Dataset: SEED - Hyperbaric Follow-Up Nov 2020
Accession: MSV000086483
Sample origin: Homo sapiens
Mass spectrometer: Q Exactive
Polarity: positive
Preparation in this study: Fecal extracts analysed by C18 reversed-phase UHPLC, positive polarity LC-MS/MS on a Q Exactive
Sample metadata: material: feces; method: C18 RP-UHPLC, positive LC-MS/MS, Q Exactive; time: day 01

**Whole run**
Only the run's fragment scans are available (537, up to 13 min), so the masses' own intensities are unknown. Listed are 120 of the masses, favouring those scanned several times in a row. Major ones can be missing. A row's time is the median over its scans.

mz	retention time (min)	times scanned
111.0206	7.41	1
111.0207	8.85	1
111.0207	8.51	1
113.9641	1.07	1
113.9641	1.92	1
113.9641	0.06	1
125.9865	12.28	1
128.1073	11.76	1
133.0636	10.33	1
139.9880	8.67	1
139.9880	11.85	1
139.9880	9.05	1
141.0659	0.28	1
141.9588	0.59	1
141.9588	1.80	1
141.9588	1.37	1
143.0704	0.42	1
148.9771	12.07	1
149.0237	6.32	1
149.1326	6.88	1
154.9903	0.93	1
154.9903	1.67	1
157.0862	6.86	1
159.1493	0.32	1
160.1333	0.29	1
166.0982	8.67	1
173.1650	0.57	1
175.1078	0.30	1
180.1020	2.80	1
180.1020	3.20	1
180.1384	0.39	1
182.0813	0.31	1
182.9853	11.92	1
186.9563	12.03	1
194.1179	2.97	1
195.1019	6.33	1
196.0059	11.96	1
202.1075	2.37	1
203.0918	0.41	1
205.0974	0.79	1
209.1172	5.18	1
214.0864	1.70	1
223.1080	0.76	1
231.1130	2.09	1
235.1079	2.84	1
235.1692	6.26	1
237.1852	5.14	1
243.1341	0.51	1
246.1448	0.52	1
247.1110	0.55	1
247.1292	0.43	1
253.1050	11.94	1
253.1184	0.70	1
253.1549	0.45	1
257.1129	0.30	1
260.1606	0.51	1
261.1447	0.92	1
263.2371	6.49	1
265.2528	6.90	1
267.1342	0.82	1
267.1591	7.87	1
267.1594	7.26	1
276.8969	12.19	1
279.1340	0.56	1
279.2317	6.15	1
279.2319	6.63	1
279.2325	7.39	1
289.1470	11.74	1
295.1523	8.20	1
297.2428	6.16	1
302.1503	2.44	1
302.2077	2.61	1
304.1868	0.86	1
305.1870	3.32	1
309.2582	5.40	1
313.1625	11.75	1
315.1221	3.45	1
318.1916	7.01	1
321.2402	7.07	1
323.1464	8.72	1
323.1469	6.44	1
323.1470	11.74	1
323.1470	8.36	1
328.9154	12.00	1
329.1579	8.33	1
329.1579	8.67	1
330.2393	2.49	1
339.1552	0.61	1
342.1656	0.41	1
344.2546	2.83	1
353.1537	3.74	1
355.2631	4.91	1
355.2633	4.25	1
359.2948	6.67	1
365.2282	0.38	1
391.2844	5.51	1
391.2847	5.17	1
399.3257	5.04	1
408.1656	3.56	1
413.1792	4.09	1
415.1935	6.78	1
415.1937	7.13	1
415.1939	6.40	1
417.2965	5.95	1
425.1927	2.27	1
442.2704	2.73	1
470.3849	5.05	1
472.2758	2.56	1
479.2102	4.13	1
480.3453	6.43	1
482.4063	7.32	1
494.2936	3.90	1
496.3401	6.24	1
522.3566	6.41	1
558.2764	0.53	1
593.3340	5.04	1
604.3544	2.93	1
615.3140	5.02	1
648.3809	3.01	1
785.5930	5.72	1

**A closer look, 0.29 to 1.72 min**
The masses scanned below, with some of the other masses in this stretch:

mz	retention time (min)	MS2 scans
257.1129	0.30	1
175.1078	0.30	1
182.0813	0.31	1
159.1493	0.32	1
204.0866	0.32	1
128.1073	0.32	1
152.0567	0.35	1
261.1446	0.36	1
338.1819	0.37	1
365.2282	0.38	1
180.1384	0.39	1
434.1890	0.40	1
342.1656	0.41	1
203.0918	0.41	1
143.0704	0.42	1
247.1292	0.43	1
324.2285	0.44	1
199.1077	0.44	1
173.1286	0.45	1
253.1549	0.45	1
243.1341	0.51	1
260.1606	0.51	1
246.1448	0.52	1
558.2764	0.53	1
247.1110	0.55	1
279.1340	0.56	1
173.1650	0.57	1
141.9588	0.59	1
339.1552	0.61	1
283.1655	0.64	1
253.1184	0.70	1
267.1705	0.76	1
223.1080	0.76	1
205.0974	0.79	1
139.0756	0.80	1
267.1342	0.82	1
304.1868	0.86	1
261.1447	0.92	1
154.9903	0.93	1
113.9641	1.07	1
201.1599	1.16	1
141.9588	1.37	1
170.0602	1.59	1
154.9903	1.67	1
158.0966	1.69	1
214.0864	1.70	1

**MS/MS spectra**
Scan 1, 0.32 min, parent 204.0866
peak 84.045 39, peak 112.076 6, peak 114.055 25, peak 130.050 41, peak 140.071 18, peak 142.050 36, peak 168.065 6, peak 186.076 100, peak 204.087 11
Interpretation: C8H14NO5+; most likely C8H13NO5 as [M+H]+. No structure assigned.
Peak formulas, by exact mass:
  204.087 C8H14NO5+ precursor
  186.076 C8H12NO4+ (loss of H2O)
  168.065 C8H10NO3+ (loss of 2 H2O)
  142.050 C6H8NO3+ (loss of C2H6O2)
  140.071 C7H10NO2+ (loss of CH2O2 + H2O)
  130.050 C5H8NO3+ (loss of C3H6O2)
  114.055 C5H8NO2+ (loss of C3H6O3)
  112.076 C6H10NO+ (loss of C2H4O4)
  84.045 C4H6NO+

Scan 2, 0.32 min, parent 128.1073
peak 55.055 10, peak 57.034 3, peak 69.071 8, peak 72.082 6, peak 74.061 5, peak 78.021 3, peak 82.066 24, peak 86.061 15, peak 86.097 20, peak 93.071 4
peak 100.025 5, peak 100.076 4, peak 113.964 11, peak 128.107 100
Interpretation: Ion formula probably C7H14NO+.
Candidates for C7H13NO [M+H]+, with the chance of each:
  N-(2-methylprop-1-enyl)propanamide, CCC(=O)NC=C(C)C (0.05)
  N-but-3-enylpropanamide, C=CCCNC(=O)CC (0.05)
  not listed (0.90)
Peak formulas, by exact mass:
  128.107 C7H14NO+ precursor
  100.076 C5H10NO+ (loss of C2H4)
  93.071 C7H9+ (loss of H2O + NH3)
  86.097 C5H12N+ (loss of C2H2O)
  86.061 C4H8NO+ (loss of C3H6)
  82.066 C5H8N+ (loss of C2H6O)
  74.061 C3H8NO+ (loss of C4H6)
  72.082 C4H10N+ (loss of C3H4O)
  69.071 C5H9+ (loss of C2H5NO)
  57.034 C3H5O+ (loss of C4H9N)
  55.055 C4H7+ (loss of C3H7NO)

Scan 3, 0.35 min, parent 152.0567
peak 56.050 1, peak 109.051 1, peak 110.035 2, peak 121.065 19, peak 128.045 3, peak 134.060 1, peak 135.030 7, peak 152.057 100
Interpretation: The ion is C5H6N5O+.

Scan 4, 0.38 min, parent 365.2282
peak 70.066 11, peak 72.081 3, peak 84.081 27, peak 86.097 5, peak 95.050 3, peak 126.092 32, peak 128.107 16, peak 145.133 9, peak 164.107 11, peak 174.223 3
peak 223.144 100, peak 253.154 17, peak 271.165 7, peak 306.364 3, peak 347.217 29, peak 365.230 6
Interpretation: Ion formula probably C16H33N2O7+.

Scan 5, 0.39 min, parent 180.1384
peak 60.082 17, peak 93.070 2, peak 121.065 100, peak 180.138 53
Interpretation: [M]+ of C11H18NO, probably Candicine, C[N+](C)(C)CCc1ccc(O)cc1.
Candidates for C11H18NO [M]+, with the chance of each:
  Candicine, C[N+](C)(C)CCc1ccc(O)cc1 (0.88)
  not listed (0.12)
Peak formulas, by exact mass:
  180.138 C11H18NO+ precursor
  121.065 C8H9O+ (loss of C3H9N)
  60.082 C3H10N+ protonated trimethylamine

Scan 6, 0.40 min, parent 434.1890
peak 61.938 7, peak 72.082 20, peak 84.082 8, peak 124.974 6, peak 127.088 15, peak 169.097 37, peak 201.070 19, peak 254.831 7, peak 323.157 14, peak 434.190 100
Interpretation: Ion formula probably C17H32N5O4S2+.
Peak formulas, by exact mass:
  434.190 C17H32N5O4S2+ precursor
  169.097 C8H13N2O2+
  127.088 C6H11N2O+
  84.082 C5H10N+
  72.082 C4H10N+

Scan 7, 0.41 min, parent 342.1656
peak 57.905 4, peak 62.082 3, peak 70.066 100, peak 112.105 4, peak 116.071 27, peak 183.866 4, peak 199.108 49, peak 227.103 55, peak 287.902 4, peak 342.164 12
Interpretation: Likely Pro-Glu-Pro, O=C(O)CCC(NC(=O)C1CCCN1)C(=O)N1CCCC1C(=O)O or a close isomer (C15H23N3O6, [M+H]+). Class: Polypeptides.
Peak formulas, by exact mass:
  342.164 C15H24N3O6+ precursor
  227.103 C10H15N2O4+
  199.108 C9H15N2O3+
  116.071 C5H10NO2+
  70.066 C4H8N+

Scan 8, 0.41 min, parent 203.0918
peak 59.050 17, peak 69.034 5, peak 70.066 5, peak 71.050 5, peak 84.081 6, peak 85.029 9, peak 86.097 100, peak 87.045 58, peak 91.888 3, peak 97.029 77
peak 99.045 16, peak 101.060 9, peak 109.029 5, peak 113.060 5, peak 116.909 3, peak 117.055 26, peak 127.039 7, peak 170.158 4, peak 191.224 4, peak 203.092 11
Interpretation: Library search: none. Formula: undetermined. Fragments with one fitting formula: 127.039 C6H7O3+, 117.055 C5H9O3+, 113.060 C6H9O2+, 101.060 C5H9O2+, 99.045 C5H7O2+, 97.029 C5H5O2+, 87.045 C4H7O2+, 84.081 C5H10N+.

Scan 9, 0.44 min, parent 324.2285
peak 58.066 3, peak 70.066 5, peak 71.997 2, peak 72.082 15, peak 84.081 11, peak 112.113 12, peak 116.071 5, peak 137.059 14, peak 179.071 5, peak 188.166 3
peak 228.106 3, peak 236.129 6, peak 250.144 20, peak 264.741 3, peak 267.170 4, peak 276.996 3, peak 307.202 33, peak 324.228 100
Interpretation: C17H30N3O3+; most likely C17H29N3O3 as [M+H]+. No structure assigned.
Candidates for C17H29N3O3 [M+H]+, with the chance of each:
  COc1cc(CCC(=O)NCCCCNCCCN)ccc1O (in silico) (0.08)
  COc1cc(CCC(=O)NCCCNCCCCN)ccc1O (in silico) (0.06)
  COc1ccc(CCC(=O)NCCCNCCCCN)cc1O (in silico) (0.03)
  not listed (0.83)
Peak formulas, by exact mass:
  324.228 C17H30N3O3+ precursor
  250.144 C14H20NO3+ (loss of C3H10N2)
  236.129 C13H18NO3+ (loss of C4H12N2)
  179.071 C10H11O3+
  137.059 C8H9O2+
  116.071 C5H10NO2+
  112.113 C7H14N+
  84.081 C5H10N+
  72.082 C4H10N+
  70.066 C4H8N+
  58.066 C3H8N+

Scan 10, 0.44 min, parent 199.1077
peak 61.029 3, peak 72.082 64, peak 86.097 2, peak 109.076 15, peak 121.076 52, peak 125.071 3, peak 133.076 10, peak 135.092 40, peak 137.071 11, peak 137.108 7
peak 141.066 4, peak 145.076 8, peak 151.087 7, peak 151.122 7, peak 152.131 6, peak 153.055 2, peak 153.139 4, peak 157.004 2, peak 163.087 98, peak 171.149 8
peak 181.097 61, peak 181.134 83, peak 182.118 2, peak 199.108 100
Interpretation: C9H15N2O3+; most likely C9H14N2O3 as [M+H]+. No structure assigned.
Candidates for C9H14N2O3 [M+H]+, with the chance of each:
  2-Methyl-3-(2',3',4'-trihydroxybutyl)pyrazine, Cc1nccnc1CC(O)C(O)CO (0.33)
  4-(6-methylpyrazin-2-yl)butane-1,2,3-triol, Cc1cncc(CC(O)C(O)CO)n1 (0.04)
  not listed (0.63)
Peak formulas, by exact mass:
  199.108 C9H15N2O3+ precursor
  181.097 C9H13N2O2+ (loss of H2O)
  163.087 C9H11N2O+ (loss of 2 H2O)
  151.087 C8H11N2O+ (loss of CH4O2)
  145.076 C9H9N2+ (loss of 3 H2O)
  137.108 C8H13N2+ (loss of CH2O3)
  137.071 C7H9N2O+ (loss of C2H6O2)
  135.092 C8H11N2+ (loss of CH2O2 + H2O)
  133.076 C8H9N2+
  121.076 C7H9N2+ (loss of C2H6O3)
  109.076 C6H9N2+ (loss of C3H6O3)
  72.082 C4H10N+

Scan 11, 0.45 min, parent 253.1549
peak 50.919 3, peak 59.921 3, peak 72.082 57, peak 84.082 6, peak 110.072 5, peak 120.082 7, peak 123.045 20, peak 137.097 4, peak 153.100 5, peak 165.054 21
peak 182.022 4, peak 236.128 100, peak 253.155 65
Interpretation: [M+H]+ of C13H20N2O3, probably N-(4-aminobutyl)-3-(3,4-dihydroxyphenyl)propanimidic acid, NCCCCNC(=O)CCc1ccc(O)c(O)c1. Class: Phenols.
Candidates for C13H20N2O3 [M+H]+, with the chance of each:
  N-(4-aminobutyl)-3-(3,4-dihydroxyphenyl)propanimidic acid, NCCCCNC(=O)CCc1ccc(O)c(O)c1 (0.76)
  not listed (0.24)
Peak formulas, by exact mass:
  253.155 C13H21N2O3+ precursor
  236.128 C13H18NO3+ (loss of NH3)
  165.054 C9H9O3+ (loss of C4H12N2)
  137.097 C9H13O+
  123.045 C7H7O2+
  120.082 C8H10N+
  84.082 C5H10N+
  72.082 C4H10N+

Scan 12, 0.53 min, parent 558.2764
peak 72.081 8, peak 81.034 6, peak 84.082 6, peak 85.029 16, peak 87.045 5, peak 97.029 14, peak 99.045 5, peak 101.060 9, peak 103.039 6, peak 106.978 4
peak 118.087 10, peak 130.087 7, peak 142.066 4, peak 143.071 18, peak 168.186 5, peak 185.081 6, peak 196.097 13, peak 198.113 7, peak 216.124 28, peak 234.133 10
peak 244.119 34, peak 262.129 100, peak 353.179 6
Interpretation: C23H44NO14+; most likely C23H43NO14 as [M+H]+. No structure assigned.
Peak formulas, by exact mass:
  262.129 C11H20NO6+
  244.119 C11H18NO5+
  216.124 C10H18NO4+
  198.113 C10H16NO3+
  196.097 C10H14NO3+
  185.081 C9H13O4+
  143.071 C7H11O3+
  142.066 C10H8N+
  130.087 C6H12NO2+
  118.087 C5H12NO2+
  103.039 C4H7O3+
  101.060 C5H9O2+
  99.045 C5H7O2+
  97.029 C5H5O2+
  87.045 C4H7O2+
  85.029 C4H5O2+
  84.082 C5H10N+
  81.034 C5H5O+
  72.081 C4H10N+

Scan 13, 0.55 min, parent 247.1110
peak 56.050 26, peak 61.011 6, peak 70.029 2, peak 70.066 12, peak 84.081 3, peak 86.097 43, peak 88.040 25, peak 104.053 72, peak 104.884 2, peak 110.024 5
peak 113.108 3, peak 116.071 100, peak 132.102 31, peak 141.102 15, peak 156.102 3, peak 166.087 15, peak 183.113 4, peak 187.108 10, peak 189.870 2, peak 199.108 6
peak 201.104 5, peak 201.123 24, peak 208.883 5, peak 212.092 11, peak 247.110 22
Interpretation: Tentatively Methionylproline, CSCCC(N)C(=O)N1CCCC1C(=O)O or a related isomer (C10H18N2O3S, [M+H]+).
Peak formulas, by exact mass:
  247.110 C10H19N2O3S+ precursor
  201.123 C9H17N2O3+ (loss of CH2S)
  199.108 C9H15N2O3+ (loss of CH4S)
  187.108 C8H15N2O3+ (loss of C2H4S)
  183.113 C9H15N2O2+ (loss of CH4OS)
  166.087 C9H12NO2+
  141.102 C7H13N2O+
  132.102 C6H14NO2+
  116.071 C5H10NO2+
  110.024 C5H4NO2+
  104.053 C4H10NS+
  88.040 C3H6NO2+
  86.097 C5H12N+
  70.066 C4H8N+
  61.011 C2H5S+
  56.050 C3H6N+

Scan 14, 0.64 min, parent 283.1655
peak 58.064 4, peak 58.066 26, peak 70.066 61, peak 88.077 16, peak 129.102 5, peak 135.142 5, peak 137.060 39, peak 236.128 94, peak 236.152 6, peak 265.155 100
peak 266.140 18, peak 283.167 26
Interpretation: C14H23N2O4+; most likely C14H22N2O4 as [M+H]+. No structure assigned.
Candidates for C14H22N2O4 [M+H]+, with the chance of each:
  COc1cc(CCC(=O)NCC(O)CCN)ccc1O (in silico) (0.17)
  not listed (0.83)
Peak formulas, by exact mass:
  283.167 C14H23N2O4+ precursor
  266.140 C14H20NO4+ (loss of NH3)
  265.155 C14H21N2O3+ (loss of H2O)
  236.128 C13H18NO3+ (loss of CH5NO)
  137.060 C8H9O2+
  129.102 C6H13N2O+
  88.077 C4H10NO+
  70.066 C4H8N+
  58.066 C3H8N+

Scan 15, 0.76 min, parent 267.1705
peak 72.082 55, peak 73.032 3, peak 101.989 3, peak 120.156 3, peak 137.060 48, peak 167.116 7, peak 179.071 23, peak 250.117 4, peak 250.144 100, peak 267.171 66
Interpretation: [M+H]+ of C14H22N2O3, probably COc1cc(CCC(=O)NCCCCN)ccc1O. Class: Phenols.
Candidates for C14H22N2O3 [M+H]+, with the chance of each:
  COc1cc(CCC(=O)NCCCCN)ccc1O (0.76)
  not listed (0.24)
Peak formulas, by exact mass:
  267.171 C14H23N2O3+ precursor
  250.144 C14H20NO3+ (loss of NH3)
  179.071 C10H11O3+ (loss of C4H12N2)
  137.060 C8H9O2+
  72.082 C4H10N+

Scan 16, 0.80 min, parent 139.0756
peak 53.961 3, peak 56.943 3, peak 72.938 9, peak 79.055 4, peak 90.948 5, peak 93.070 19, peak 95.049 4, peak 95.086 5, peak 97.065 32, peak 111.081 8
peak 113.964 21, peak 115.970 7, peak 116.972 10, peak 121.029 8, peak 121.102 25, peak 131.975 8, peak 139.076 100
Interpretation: The ion is C8H11O2+.

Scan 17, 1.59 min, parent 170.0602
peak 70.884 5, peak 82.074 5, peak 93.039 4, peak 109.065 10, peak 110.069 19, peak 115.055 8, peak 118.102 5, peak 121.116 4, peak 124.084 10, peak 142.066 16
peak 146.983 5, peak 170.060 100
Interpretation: Ion formula probably C11H8NO+.

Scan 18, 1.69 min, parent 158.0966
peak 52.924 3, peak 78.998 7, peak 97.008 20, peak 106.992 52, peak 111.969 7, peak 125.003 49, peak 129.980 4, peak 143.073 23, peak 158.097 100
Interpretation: The ion is C11H12N+. May be an in-source fragment.

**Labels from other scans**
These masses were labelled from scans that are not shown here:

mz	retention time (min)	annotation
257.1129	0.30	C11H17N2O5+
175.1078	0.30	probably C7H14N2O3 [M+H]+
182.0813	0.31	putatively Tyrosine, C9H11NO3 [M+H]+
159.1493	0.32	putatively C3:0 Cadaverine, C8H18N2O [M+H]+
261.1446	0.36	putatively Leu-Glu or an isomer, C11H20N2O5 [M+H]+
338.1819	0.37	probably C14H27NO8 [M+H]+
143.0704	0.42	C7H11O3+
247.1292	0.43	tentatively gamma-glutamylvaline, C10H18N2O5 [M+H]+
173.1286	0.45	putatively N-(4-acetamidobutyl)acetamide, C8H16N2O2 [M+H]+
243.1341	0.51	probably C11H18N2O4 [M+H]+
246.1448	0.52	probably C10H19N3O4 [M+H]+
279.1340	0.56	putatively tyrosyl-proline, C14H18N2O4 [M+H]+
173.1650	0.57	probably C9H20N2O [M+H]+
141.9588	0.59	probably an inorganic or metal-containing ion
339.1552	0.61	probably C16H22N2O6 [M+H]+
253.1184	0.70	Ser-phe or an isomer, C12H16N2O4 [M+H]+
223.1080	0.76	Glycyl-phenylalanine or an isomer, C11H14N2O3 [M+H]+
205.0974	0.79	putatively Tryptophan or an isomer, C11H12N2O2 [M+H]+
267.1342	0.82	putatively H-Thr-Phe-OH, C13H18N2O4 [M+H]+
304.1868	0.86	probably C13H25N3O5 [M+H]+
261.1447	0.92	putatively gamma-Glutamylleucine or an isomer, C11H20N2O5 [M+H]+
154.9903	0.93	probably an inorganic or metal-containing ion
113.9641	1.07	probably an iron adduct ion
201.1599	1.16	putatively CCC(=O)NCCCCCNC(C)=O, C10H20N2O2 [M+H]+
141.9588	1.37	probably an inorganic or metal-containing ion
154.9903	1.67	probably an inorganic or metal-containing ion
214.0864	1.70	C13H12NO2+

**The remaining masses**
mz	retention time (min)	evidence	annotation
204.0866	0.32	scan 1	probably C8H13NO5 [M+H]+
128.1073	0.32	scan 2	tentatively C7H14NO+
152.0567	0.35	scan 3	probably C5H6N5O+
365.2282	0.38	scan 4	tentatively C16H33N2O7+
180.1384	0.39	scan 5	likely Candicine, C11H18NO [M]+
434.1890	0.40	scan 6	tentatively C17H32N5O4S2+
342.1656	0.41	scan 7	likely Pro-Glu-Pro or an isomer, C15H23N3O6 [M+H]+
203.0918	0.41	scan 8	unlabelled
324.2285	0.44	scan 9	probably C17H29N3O3 [M+H]+
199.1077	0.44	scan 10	probably C9H14N2O3 [M+H]+
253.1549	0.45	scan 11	likely N-(4-aminobutyl)-3-(3,4-dihydroxyphenyl)propanimidic acid, C13H20N2O3 [M+H]+
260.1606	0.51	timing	probably [M+NH4]+ of the molecule that gives 243.1341 (C11H18N2O4)
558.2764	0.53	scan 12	probably C23H43NO14 [M+H]+
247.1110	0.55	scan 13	tentatively Methionylproline or an isomer, C10H18N2O3S [M+H]+
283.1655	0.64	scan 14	probably C14H22N2O4 [M+H]+
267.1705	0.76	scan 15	likely COc1cc(CCC(=O)NCCCCN)ccc1O, C14H22N2O3 [M+H]+
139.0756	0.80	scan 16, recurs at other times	probably C8H11O2+ (perhaps background, or a peak's tail)
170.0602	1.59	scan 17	tentatively C11H8NO+
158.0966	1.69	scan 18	probably C11H12N+

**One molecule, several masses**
- At 0.51 min, 2 masses probably come from one molecule, C11H18N2O4: 243.1341 [M+H]+ and 260.1606 [M+NH4]+.